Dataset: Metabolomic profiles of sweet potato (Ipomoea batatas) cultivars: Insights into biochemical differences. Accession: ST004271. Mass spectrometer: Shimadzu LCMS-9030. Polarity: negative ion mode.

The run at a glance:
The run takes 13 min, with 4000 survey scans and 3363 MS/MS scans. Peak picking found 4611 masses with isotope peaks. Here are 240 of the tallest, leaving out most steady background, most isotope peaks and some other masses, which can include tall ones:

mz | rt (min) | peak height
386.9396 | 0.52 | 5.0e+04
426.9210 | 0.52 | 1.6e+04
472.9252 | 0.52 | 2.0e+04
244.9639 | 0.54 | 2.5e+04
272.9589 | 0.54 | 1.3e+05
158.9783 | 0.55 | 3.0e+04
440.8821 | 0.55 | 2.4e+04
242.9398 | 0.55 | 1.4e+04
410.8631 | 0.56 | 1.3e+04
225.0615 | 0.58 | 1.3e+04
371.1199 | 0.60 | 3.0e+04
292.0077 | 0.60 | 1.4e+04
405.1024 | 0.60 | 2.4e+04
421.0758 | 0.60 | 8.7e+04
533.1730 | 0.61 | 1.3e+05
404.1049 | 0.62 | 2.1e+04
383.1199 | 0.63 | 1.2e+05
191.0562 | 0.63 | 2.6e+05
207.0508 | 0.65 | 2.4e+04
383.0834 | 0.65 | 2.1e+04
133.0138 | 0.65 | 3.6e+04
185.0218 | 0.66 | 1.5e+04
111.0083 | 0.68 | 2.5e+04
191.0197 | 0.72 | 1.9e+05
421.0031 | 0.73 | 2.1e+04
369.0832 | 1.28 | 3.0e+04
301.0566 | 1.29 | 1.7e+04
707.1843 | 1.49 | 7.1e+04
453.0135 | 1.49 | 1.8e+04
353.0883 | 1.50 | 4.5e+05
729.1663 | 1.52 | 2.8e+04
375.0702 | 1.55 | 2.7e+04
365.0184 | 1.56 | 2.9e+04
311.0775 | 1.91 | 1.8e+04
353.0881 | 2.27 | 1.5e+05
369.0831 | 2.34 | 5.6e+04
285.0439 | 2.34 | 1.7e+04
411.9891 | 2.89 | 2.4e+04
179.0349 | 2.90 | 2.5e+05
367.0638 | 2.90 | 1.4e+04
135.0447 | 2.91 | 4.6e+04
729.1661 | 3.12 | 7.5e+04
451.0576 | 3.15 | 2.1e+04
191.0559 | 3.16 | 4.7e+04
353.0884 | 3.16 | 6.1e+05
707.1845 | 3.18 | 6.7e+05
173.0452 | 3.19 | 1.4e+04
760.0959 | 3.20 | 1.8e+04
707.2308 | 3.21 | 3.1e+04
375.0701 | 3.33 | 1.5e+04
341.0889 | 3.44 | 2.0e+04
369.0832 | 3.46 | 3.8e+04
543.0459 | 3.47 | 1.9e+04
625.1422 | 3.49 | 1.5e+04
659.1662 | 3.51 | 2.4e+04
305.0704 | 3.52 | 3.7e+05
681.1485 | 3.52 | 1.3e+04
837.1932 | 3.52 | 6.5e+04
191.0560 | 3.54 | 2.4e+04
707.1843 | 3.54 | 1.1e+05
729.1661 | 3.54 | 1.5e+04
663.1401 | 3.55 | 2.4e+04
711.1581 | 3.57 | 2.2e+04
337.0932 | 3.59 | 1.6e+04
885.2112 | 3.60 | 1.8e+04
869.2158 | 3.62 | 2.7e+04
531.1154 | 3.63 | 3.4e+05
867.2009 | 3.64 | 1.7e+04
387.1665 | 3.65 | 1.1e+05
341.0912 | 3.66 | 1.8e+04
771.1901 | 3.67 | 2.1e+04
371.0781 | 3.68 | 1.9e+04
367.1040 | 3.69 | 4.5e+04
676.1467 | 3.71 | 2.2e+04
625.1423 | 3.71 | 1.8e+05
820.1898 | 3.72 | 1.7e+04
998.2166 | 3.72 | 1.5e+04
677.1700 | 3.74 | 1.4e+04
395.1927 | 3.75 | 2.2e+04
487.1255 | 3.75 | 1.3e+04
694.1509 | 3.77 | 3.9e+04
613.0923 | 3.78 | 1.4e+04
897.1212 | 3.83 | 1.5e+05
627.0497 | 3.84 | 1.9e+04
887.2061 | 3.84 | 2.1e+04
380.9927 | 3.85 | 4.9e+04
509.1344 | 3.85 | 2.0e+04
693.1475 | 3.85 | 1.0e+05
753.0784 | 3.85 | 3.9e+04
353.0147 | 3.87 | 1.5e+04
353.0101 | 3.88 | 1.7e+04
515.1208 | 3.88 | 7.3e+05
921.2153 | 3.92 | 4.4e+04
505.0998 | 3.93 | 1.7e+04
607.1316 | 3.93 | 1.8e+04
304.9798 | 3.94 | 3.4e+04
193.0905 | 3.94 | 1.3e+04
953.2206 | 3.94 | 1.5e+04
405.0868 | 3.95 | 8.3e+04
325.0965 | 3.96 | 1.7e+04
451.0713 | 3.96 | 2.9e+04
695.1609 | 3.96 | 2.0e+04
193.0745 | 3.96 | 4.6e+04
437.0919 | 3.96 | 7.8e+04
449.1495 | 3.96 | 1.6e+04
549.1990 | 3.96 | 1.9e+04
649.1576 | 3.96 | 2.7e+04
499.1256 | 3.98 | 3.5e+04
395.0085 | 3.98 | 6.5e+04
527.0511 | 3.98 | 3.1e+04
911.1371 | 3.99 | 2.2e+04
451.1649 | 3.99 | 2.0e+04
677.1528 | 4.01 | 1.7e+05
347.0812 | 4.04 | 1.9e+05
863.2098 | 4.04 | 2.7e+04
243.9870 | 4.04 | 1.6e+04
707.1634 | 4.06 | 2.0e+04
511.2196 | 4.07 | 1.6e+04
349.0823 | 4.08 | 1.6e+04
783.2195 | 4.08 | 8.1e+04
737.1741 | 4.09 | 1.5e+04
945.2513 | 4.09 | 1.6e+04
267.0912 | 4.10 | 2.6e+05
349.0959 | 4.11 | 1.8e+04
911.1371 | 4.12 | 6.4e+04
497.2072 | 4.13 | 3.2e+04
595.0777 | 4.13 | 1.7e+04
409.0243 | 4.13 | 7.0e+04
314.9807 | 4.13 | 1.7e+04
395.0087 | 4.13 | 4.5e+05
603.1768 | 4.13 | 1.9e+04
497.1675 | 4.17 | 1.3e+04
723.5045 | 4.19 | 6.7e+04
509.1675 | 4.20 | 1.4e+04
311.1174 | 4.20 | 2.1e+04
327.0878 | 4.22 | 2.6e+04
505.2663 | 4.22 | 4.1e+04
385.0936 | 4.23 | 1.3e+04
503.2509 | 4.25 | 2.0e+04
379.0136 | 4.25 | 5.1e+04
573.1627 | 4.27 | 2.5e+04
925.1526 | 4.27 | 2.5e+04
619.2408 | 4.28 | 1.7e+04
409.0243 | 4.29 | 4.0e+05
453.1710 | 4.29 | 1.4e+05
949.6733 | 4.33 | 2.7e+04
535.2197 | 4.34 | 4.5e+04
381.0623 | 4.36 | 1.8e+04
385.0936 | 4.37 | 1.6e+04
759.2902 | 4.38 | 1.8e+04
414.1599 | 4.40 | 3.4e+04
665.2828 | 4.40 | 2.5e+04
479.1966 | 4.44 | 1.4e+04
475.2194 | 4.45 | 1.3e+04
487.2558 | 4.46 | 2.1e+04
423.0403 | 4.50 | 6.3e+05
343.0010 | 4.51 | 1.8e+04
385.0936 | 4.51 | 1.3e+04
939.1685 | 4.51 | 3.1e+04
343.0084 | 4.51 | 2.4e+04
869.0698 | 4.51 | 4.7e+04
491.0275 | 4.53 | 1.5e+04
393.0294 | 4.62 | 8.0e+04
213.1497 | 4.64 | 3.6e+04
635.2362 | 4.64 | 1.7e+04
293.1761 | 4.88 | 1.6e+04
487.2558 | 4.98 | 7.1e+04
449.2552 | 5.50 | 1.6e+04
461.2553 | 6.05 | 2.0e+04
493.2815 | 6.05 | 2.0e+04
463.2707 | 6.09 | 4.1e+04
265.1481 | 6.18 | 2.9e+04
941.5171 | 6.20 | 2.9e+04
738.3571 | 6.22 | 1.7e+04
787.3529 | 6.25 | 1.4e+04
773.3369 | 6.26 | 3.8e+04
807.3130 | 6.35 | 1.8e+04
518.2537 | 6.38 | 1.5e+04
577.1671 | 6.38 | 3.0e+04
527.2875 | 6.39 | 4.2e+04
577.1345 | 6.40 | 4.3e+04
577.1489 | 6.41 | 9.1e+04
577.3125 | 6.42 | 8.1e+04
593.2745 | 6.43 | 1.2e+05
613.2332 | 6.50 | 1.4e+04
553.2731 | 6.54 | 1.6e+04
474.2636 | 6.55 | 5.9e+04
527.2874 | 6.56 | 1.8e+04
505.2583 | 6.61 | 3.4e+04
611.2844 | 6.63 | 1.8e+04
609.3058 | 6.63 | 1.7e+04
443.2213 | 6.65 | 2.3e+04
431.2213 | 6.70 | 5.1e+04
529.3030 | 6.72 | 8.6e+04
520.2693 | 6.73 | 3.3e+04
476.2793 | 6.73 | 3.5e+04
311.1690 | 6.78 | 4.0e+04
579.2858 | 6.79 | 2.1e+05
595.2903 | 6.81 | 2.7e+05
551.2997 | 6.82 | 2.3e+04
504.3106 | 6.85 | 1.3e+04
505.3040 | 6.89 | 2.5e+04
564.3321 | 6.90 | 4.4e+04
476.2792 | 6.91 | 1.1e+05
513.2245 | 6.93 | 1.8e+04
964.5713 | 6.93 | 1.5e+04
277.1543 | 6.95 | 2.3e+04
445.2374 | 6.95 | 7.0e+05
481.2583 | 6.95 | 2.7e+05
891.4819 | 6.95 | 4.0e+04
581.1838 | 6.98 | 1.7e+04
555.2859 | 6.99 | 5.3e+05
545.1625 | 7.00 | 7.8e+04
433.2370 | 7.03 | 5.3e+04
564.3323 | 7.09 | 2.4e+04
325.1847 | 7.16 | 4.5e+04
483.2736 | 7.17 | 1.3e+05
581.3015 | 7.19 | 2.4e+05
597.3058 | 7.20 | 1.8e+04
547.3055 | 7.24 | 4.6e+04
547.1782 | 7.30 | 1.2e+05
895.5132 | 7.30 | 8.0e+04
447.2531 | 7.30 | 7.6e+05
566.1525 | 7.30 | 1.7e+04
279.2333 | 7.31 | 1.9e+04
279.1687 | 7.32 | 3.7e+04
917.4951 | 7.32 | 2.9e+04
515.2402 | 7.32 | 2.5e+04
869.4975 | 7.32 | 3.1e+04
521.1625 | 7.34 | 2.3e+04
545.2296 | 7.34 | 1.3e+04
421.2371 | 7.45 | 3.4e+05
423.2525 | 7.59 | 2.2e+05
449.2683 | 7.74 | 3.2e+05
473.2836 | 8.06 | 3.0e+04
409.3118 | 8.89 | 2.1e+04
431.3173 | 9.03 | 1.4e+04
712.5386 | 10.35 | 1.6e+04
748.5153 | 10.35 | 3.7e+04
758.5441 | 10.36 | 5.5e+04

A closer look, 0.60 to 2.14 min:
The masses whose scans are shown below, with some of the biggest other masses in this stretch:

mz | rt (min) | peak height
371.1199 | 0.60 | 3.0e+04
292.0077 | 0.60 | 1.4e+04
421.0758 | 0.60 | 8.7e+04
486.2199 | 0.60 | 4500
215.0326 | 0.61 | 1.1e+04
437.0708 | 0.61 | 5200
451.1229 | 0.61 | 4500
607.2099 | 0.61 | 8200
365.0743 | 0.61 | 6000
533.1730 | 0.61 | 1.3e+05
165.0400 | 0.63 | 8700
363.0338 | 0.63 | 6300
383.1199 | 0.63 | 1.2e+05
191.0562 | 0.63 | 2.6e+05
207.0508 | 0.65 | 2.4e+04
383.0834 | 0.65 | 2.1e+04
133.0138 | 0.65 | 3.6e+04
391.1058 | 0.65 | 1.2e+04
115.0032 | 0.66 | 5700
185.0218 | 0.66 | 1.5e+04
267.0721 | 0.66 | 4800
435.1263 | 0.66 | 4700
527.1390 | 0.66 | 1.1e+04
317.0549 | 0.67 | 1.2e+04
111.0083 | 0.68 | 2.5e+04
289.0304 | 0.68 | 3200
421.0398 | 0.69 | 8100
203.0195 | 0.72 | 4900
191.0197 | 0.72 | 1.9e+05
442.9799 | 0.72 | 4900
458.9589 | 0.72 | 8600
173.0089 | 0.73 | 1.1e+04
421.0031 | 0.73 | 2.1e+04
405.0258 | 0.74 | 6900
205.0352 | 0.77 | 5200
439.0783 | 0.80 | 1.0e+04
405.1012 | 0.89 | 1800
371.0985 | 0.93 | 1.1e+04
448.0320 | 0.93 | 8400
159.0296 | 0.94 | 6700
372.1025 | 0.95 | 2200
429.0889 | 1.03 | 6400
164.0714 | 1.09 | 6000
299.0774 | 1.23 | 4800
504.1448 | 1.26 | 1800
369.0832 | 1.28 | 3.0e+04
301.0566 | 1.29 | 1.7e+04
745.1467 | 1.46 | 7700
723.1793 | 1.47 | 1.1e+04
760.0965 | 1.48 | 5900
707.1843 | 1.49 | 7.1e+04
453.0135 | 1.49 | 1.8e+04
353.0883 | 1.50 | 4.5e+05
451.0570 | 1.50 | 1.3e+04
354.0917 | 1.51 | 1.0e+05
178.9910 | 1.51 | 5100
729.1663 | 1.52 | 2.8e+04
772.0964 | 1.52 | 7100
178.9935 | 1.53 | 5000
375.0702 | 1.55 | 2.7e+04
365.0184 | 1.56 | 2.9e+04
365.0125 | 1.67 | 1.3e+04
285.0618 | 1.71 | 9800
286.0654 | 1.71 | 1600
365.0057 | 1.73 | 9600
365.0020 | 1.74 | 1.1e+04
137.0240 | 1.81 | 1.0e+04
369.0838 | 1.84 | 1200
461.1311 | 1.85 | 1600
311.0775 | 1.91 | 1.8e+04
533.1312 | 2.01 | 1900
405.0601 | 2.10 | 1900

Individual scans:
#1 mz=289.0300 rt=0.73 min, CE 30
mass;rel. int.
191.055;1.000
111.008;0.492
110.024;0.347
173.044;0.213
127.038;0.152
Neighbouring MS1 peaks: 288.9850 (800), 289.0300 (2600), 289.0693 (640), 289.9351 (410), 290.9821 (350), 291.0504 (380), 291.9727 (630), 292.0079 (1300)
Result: Fragments with one fitting formula: 111.008 C5H3O3-, 110.024 C5H4NO2-. Formula: undetermined. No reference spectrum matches.

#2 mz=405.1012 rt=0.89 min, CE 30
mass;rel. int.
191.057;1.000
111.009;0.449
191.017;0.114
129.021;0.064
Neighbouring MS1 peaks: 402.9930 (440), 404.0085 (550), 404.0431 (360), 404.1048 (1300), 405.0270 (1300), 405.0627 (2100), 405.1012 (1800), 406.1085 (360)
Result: Ion formula C14H22NaO12-; adduct and structure open. Another ion of the same compound would help confirm this. (p = 0.97).
Assigned peaks:
  111.009 C5H3O3-
  191.017 C4H8NaO7-
  191.057 C7H11O6-

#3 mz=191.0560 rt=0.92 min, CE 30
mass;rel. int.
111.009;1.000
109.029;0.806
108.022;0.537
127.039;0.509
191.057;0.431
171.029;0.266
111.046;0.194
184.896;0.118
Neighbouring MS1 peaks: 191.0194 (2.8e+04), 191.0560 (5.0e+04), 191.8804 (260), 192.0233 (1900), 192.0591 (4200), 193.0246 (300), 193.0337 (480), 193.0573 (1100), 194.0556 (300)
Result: Ion formula probably C7H11O6-. (p = 0.55).
Assigned peaks:
  108.022 C6H4O2-•
  109.029 C6H5O2-
  111.009 C5H3O3-
  111.046 C6H7O2- (loss of CH4O4)
  127.039 C6H7O3- (loss of CH2O2 + H2O)
  191.057 C7H11O6- (precursor)

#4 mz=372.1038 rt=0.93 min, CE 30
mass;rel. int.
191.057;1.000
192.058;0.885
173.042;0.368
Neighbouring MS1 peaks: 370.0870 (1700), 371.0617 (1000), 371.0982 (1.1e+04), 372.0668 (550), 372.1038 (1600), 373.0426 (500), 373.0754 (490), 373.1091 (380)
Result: C16H19O10-; most likely C16H20O10 as [M-H]-. No structure assigned. What was isolated is the M+1 isotope of that ion. (p = 0.78)

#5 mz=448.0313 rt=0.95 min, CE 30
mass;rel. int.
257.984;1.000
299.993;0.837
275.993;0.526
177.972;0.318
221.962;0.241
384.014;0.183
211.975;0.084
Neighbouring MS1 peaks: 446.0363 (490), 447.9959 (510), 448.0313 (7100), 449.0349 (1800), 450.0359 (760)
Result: Losses from the precursor: CH2O2 + H2O to 384.014. Tentative formulas, best first: C14H14N3O12S- 0.30. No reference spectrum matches.

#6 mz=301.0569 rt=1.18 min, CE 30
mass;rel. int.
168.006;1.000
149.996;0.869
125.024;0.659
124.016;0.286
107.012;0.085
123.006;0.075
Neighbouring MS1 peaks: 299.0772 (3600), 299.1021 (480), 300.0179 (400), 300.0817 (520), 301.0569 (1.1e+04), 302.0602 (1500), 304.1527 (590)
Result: C12H13O9-; most likely C12H14O9 as [M-H]-. No structure assigned. (p = 0.99).
Assigned peaks:
  124.016 C6H4O3-•
  125.024 C6H5O3- (loss of C6H8O6)
  168.006 C7H4O5-•

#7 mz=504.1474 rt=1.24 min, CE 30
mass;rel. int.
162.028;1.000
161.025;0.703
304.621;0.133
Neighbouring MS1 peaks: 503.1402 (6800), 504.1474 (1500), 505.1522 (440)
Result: Ion formula probably C21H27O14-. What was isolated is the M+1 isotope of that ion.

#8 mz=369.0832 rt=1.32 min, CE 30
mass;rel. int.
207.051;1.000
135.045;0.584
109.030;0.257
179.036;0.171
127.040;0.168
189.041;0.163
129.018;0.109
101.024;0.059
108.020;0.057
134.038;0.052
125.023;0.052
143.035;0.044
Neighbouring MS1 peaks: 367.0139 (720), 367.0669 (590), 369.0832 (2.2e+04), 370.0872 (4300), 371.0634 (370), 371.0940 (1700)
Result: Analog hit: Chlorogenic Acid | O=C(C=Cc1ccc(O)c(O)c1)OC1CC(O)(C(=O)O)CC(O)C1O | [M-H]- | delta +15.9949 | +O. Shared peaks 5, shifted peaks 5. That gives C16H18O10 ([M-H]-). Suggests an extra oxygen (hydroxylated or oxidized form). The formula is firmer than the structure.
Assigned peaks:
  101.024 C4H5O3-
  109.030 C6H5O2-
  127.040 C6H7O3-
  135.045 C8H7O2-
  143.035 C6H7O4-
  189.041 C7H9O6- (loss of C9H8O4)
  207.051 C7H11O7- (loss of C9H6O3)

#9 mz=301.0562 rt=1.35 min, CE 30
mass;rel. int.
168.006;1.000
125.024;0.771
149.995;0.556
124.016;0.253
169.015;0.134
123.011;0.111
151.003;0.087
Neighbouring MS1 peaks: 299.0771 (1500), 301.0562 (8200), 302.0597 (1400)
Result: C12H13O9-; most likely C12H14O9 as [M-H]-. No structure assigned. (p = 0.99).
Assigned peaks:
  124.016 C6H4O3-•
  125.024 C6H5O3- (loss of C6H8O6)
  168.006 C7H4O5-•
  169.015 C7H5O5- (loss of C5H8O4)

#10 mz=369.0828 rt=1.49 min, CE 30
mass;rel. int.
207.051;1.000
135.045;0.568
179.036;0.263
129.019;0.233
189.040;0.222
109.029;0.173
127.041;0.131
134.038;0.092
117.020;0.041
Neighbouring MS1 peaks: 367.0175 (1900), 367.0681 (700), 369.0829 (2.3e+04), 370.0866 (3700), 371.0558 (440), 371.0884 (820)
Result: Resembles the [M-H]- spectrum of Chlorogenic Acid (O=C(C=Cc1ccc(O)c(O)c1)OC1CC(O)(C(=O)O)CC(O)C1O, m/z 353.0878); the precursor differs by +O. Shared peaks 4, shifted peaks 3. That gives C16H18O10 ([M-H]-). The link is tentative.
Assigned peaks:
  109.029 C6H5O2-
  127.041 C6H7O3-
  135.045 C8H7O2-
  179.036 C9H7O4- (loss of C7H10O6)
  189.040 C7H9O6- (loss of C9H8O4)
  207.051 C7H11O7- (loss of C9H6O3)

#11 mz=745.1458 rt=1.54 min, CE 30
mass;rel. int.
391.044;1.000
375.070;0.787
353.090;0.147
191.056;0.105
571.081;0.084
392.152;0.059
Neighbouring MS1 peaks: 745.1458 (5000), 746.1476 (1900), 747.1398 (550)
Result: Formula only (level 4): ion C22H37N2O24S-; adduct uncertain.
Assigned peaks:
  191.056 C7H11O6-
  353.090 C13H21O9S-
  571.081 C16H27O20S- (loss of C6H10N2O4)

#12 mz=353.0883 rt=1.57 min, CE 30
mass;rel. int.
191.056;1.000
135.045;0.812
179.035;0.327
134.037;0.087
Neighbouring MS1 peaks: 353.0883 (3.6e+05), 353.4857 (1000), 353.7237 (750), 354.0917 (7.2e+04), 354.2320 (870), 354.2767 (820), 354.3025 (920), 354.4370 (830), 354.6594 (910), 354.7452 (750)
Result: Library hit: Chlorogenic Acid; C16H18O9; [M-H]-; O=C(C=Cc1ccc(O)c(O)c1)OC1CC(O)(C(=O)O)CC(O)C1O. No standard was run, so an isomer is possible.
Assigned peaks:
  135.045 C8H7O2- from *C=Cc1ccc(O)c(O)c1
  179.035 C9H7O4- caffeate
  191.056 C7H11O6- quinate

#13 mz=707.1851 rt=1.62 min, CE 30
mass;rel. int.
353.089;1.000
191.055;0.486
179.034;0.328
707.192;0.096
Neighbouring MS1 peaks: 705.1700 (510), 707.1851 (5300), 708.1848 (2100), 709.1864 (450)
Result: Appears at about the same time as scan 12, and together they fit one molecule, C16H18O9, as [M-H]- there and [2M-H]- here. The ion is then C32H35O18-.
Assigned peaks:
  179.034 C9H7O4-
  191.055 C7H11O6-
  353.089 C16H17O9-

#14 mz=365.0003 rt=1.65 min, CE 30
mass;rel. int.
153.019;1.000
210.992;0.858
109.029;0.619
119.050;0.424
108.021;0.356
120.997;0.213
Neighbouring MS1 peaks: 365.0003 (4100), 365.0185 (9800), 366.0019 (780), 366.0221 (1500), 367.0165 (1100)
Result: Tentative formulas, best first: C15H11O7P2- 0.22. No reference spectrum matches. The spectrum may be mixed.

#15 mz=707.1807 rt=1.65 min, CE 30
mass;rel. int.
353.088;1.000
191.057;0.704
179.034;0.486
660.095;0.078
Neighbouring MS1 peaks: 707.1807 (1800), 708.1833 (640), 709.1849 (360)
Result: Appears at about the same time as scan 12, and the two masses fit one molecule, C16H18O9, as [M-H]- there and [2M-H]- here. So this ion is probably C32H35O18-.
Assigned peaks:
  179.034 C9H7O4-
  191.057 C7H11O6-
  353.088 C16H17O9-

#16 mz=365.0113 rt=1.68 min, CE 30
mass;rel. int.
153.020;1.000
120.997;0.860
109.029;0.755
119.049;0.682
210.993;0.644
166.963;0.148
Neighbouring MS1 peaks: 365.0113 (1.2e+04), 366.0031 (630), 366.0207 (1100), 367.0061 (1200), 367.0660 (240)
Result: Level 4: C8H12F2N2O10S | [M-H]-.
Assigned peaks:
  109.029 C6H5O2-
  119.049 C8H7O-
  120.997 C3H5O3S-
  210.993 C5H3F2NO6-•

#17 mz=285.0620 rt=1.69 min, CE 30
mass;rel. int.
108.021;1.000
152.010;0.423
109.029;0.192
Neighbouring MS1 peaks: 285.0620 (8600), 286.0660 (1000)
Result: Tentatively O=C(O)c1cc(OC2OCC(O)C(O)C2O)ccc1O or a related isomer (C12H14O8, [M-H]-). (p = 0.52).
Chance of each structure for C12H14O8 [M-H]-:
  O=C(O)c1cc(OC2OCC(O)C(O)C2O)ccc1O 0.41
  2,3-dihydroxybenzoic acid, O=C(O)c1cccc(OC2OCC(O)C(O)C2O)c1O 0.04
  none of these 0.55
Assigned peaks:
  108.021 C6H4O2-•
  109.029 C6H5O2- (loss of C6H8O6)
  152.010 C7H4O4-•

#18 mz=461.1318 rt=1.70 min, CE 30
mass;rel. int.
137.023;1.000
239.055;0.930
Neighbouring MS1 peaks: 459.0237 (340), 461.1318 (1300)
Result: Tentatively O=C(OCC1OC(OC2(CO)OC(CO)C(O)C2O)C(O)C(O)C1O)c1ccc(O)cc1 or a related isomer (C19H26O13, [M-H]-). (p = 0.55).
Chance of each structure for C19H26O13 [M-H]-:
  O=C(OCC1OC(OC2(CO)OC(CO)C(O)C2O)C(O)C(O)C1O)c1ccc(O)cc1 0.23
  none of these 0.77
Assigned peaks:
  137.023 C7H5O3-
  239.055 C11H11O6-

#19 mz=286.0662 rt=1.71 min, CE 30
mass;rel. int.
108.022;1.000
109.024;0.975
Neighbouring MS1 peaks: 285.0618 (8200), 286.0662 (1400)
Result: C12H13O8-; most likely C12H14O8 as [M-H]-. No structure assigned. What was isolated is the M+1 isotope of that ion. (p = 0.77)

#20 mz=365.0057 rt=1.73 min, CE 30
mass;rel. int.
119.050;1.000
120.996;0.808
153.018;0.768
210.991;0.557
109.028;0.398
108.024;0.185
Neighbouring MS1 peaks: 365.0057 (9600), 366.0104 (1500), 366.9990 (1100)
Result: Tentative formulas, best first: C9H11N4O8P2- 0.70. If right, neutral C9H12N4O8P2, [M-H]-. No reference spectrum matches.

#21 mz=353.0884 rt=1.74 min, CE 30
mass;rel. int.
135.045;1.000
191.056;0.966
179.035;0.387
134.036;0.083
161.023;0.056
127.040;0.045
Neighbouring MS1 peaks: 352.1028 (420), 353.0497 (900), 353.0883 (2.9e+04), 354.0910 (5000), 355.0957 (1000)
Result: [M-H]- of Chlorogenic Acid (C16H18O9); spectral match. O=C(C=Cc1ccc(O)c(O)c1)OC1CC(O)(C(=O)O)CC(O)C1O. (Organooxygen compounds).
Assigned peaks:
  127.040 C6H7O3-
  135.045 C8H7O2- from *C=Cc1ccc(O)c(O)c1
  161.023 C9H5O3- from *C(=O)C=Cc1ccc(O)c(O)c1
  179.035 C9H7O4- caffeate
  191.056 C7H11O6- quinate

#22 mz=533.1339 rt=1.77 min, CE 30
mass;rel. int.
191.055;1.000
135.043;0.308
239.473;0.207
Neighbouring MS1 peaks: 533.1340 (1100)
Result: C25H25O13-; most likely C25H26O13 as [M-H]-. No structure assigned. This scan alone may not settle the call. (p = 0.91).
Chance of each structure for C25H26O13 [M-H]-:
  COc1cc(C(=O)OC2CC(O)(C(=O)O)CC(O)C2OC(=O)C=Cc2ccc(O)c(O)c2)cc(OC)c1O 0.07
  COc1cc(C(=O)OC2CC(O)(C(=O)O)CC(OC(=O)C=Cc3ccc(O)c(O)c3)C2O)cc(OC)c1O 0.04
  none of these 0.89
Assigned peaks:
  191.055 C7H11O6-

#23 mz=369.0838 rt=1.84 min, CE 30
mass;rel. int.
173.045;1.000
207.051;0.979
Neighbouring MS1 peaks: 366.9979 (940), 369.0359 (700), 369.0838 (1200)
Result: C16H17O10-; most likely C16H18O10 as [M-H]-. No structure assigned. This scan alone may not settle the call. (p = 0.82).
Chance of each structure for C16H18O10 [M-H]-:
  O=C(C=Cc1ccc(O)c(O)c1)OC1CC(O)(C(=O)O)C(O)C(O)C1O 0.22
  O=C(C=Cc1ccc(O)c(O)c1)OC1(O)CC(O)(C(=O)O)CC(O)C1O 0.05
  O=C(C=Cc1ccc(O)c(O)c1)OC1(C(=O)O)CC(O)C(O)C(O)C1O (in silico) 0.03
  none of these 0.70
Assigned peaks:
  173.045 C7H9O5- (loss of C9H8O5)
  207.051 C7H11O7- (loss of C9H6O3)

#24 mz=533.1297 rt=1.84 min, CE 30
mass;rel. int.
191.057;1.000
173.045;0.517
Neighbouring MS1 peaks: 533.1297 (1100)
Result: C25H25O13-; most likely C25H26O13 as [M-H]-. No structure assigned. (p = 0.97).
Chance of each structure for C25H26O13 [M-H]-:
  COc1cc(C(=O)OC2CC(O)(C(=O)O)CC(O)C2OC(=O)C=Cc2ccc(O)c(O)c2)cc(OC)c1O 0.08
  COc1cc(C(=O)OC2CC(O)(C(=O)O)CC(OC(=O)C=Cc3ccc(O)c(O)c3)C2O)cc(OC)c1O 0.04
  none of these 0.88
Assigned peaks:
  173.045 C7H9O5-
  191.057 C7H11O6-

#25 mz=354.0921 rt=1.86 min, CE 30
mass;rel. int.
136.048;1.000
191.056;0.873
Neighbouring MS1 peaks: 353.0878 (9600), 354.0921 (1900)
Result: Ion formula C16H17O9-; adduct and structure open. What was isolated is the M+1 isotope of that ion.

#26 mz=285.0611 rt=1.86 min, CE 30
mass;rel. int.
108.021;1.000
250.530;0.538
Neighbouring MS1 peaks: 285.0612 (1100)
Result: Tentatively O=C(O)c1cc(OC2OCC(O)C(O)C2O)ccc1O or a related isomer (C12H14O8, [M-H]-). (p = 0.52). Likely class: Organooxygen compounds. This scan alone may not settle the call.
Chance of each structure for C12H14O8 [M-H]-:
  O=C(O)c1cc(OC2OCC(O)C(O)C2O)ccc1O 0.36
  2,3-dihydroxybenzoic acid, O=C(O)c1cccc(OC2OCC(O)C(O)C2O)c1O 0.03
  none of these 0.61
Assigned peaks:
  108.021 C6H4O2-•

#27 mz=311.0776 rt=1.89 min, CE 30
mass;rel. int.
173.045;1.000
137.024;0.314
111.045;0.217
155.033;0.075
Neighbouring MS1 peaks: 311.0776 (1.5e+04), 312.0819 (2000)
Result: Ion formula C14H15O8-; adduct and structure open. (p = 1.00). Likely class: Organooxygen compounds.
Assigned peaks:
  111.045 C6H7O2-
  137.024 C7H5O3- (loss of C7H10O5)
  173.045 C7H9O5- (loss of C7H6O3)

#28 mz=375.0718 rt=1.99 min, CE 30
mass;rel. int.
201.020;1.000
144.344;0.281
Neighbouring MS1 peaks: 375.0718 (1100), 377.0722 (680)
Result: This mass peaks at the same time as that of scan 12, and the two masses fit one molecule, C16H18O9, as [M-H]- there and [M+Na-2H]- here. Going by this scan only: Ion formula C18H15O9-; adduct and structure open. This scan alone may not settle the call. (p = 0.94)

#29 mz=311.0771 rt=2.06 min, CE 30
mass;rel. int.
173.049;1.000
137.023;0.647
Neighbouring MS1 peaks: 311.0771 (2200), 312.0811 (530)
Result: Ion formula C14H15O8-; adduct and structure open. This scan alone may not settle the call. Some main peaks are unassigned, so the spectrum may be mixed.

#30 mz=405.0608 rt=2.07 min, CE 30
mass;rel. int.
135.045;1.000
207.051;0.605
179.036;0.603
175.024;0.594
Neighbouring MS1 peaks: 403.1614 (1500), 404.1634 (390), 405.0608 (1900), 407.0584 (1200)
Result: Ion formula C16H18ClO10-; adduct and structure open. Another ion of the same compound would help confirm this. (p = 0.90).
Assigned peaks:
  135.045 C8H7O2-
  175.024 C6H7O6-
  207.051 C7H11O7- (loss of C9H7ClO3)

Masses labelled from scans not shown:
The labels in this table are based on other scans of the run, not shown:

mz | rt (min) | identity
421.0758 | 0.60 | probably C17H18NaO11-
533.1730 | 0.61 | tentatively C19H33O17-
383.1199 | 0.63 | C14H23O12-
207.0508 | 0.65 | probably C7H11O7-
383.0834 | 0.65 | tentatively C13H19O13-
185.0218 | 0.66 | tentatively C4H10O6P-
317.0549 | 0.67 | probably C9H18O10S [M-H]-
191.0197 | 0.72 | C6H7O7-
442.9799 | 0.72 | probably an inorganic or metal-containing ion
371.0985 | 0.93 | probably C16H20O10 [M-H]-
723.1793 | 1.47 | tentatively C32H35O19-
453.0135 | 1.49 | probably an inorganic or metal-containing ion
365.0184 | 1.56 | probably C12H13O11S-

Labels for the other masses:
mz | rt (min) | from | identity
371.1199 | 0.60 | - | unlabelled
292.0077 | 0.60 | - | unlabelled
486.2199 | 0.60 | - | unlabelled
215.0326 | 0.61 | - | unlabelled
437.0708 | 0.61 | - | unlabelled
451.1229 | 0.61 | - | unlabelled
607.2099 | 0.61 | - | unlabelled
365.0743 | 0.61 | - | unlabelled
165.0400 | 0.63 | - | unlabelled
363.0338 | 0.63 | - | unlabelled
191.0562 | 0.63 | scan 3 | tentatively C7H11O6-
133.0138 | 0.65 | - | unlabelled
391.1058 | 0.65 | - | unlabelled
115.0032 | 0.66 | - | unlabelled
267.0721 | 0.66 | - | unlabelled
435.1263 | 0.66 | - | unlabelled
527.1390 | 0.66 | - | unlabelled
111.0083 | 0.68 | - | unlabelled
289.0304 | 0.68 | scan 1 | unlabelled
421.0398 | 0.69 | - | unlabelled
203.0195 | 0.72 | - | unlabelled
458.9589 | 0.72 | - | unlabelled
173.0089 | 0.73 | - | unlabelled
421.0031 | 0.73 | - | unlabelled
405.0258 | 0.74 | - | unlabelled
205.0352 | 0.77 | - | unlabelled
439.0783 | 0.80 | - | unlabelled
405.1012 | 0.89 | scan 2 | probably C14H22NaO12-
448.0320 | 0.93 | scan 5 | unlabelled
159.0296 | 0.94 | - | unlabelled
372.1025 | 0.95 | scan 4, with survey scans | probably an isotope peak of 371.0985
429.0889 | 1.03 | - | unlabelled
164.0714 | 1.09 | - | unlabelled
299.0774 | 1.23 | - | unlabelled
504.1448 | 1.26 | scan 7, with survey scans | probably an isotope peak of 503.1413
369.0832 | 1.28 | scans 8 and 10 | probably C16H18O10 [M-H]-
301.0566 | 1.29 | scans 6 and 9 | probably C12H14O9 [M-H]-
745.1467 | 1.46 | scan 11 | C22H37N2O24S-
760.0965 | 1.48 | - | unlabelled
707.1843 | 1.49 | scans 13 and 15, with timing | probably [2M-H]- of the molecule that gives 353.0883 (putatively Chlorogenic Acid)
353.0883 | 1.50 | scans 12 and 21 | putatively Chlorogenic Acid, C16H18O9 [M-H]-
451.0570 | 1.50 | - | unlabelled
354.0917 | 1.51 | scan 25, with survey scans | probably an isotope peak of 353.0883
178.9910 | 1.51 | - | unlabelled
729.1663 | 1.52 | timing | probably [2M+Na-2H]- of the molecule that gives 353.0883 (putatively Chlorogenic Acid)
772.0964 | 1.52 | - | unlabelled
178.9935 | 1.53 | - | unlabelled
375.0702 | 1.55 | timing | probably [M+Na-2H]- of the molecule that gives 353.0883 (putatively Chlorogenic Acid)
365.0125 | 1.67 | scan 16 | probably C8H12F2N2O10S [M-H]-
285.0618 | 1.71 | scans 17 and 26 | tentatively O=C(O)c1cc(OC2OCC(O)C(O)C2O)ccc1O or an isomer, C12H14O8 [M-H]-
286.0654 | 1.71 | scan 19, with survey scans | probably an isotope peak of 285.0618
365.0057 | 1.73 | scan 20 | unlabelled
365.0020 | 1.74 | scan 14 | unlabelled
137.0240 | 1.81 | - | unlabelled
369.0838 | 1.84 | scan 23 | probably C16H18O10 [M-H]-
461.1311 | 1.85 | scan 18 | tentatively O=C(OCC1OC(OC2(CO)OC(CO)C(O)C2O)C(O)C(O)C1O)c1ccc(O)cc1 or an isomer, C19H26O13 [M-H]-
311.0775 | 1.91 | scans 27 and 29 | C14H15O8-
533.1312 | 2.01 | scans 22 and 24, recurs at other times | probably C25H26O13 [M-H]- (perhaps background, or a peak's tail)
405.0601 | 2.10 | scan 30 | probably C16H18ClO10-

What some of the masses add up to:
- At 1.50 min, 4 masses probably come from one molecule, putatively Chlorogenic Acid (C16H18O9): 353.0883 [M-H]-, 375.0702 [M+Na-2H]-, 707.1843 [2M-H]- and 729.1663 [2M+Na-2H]-.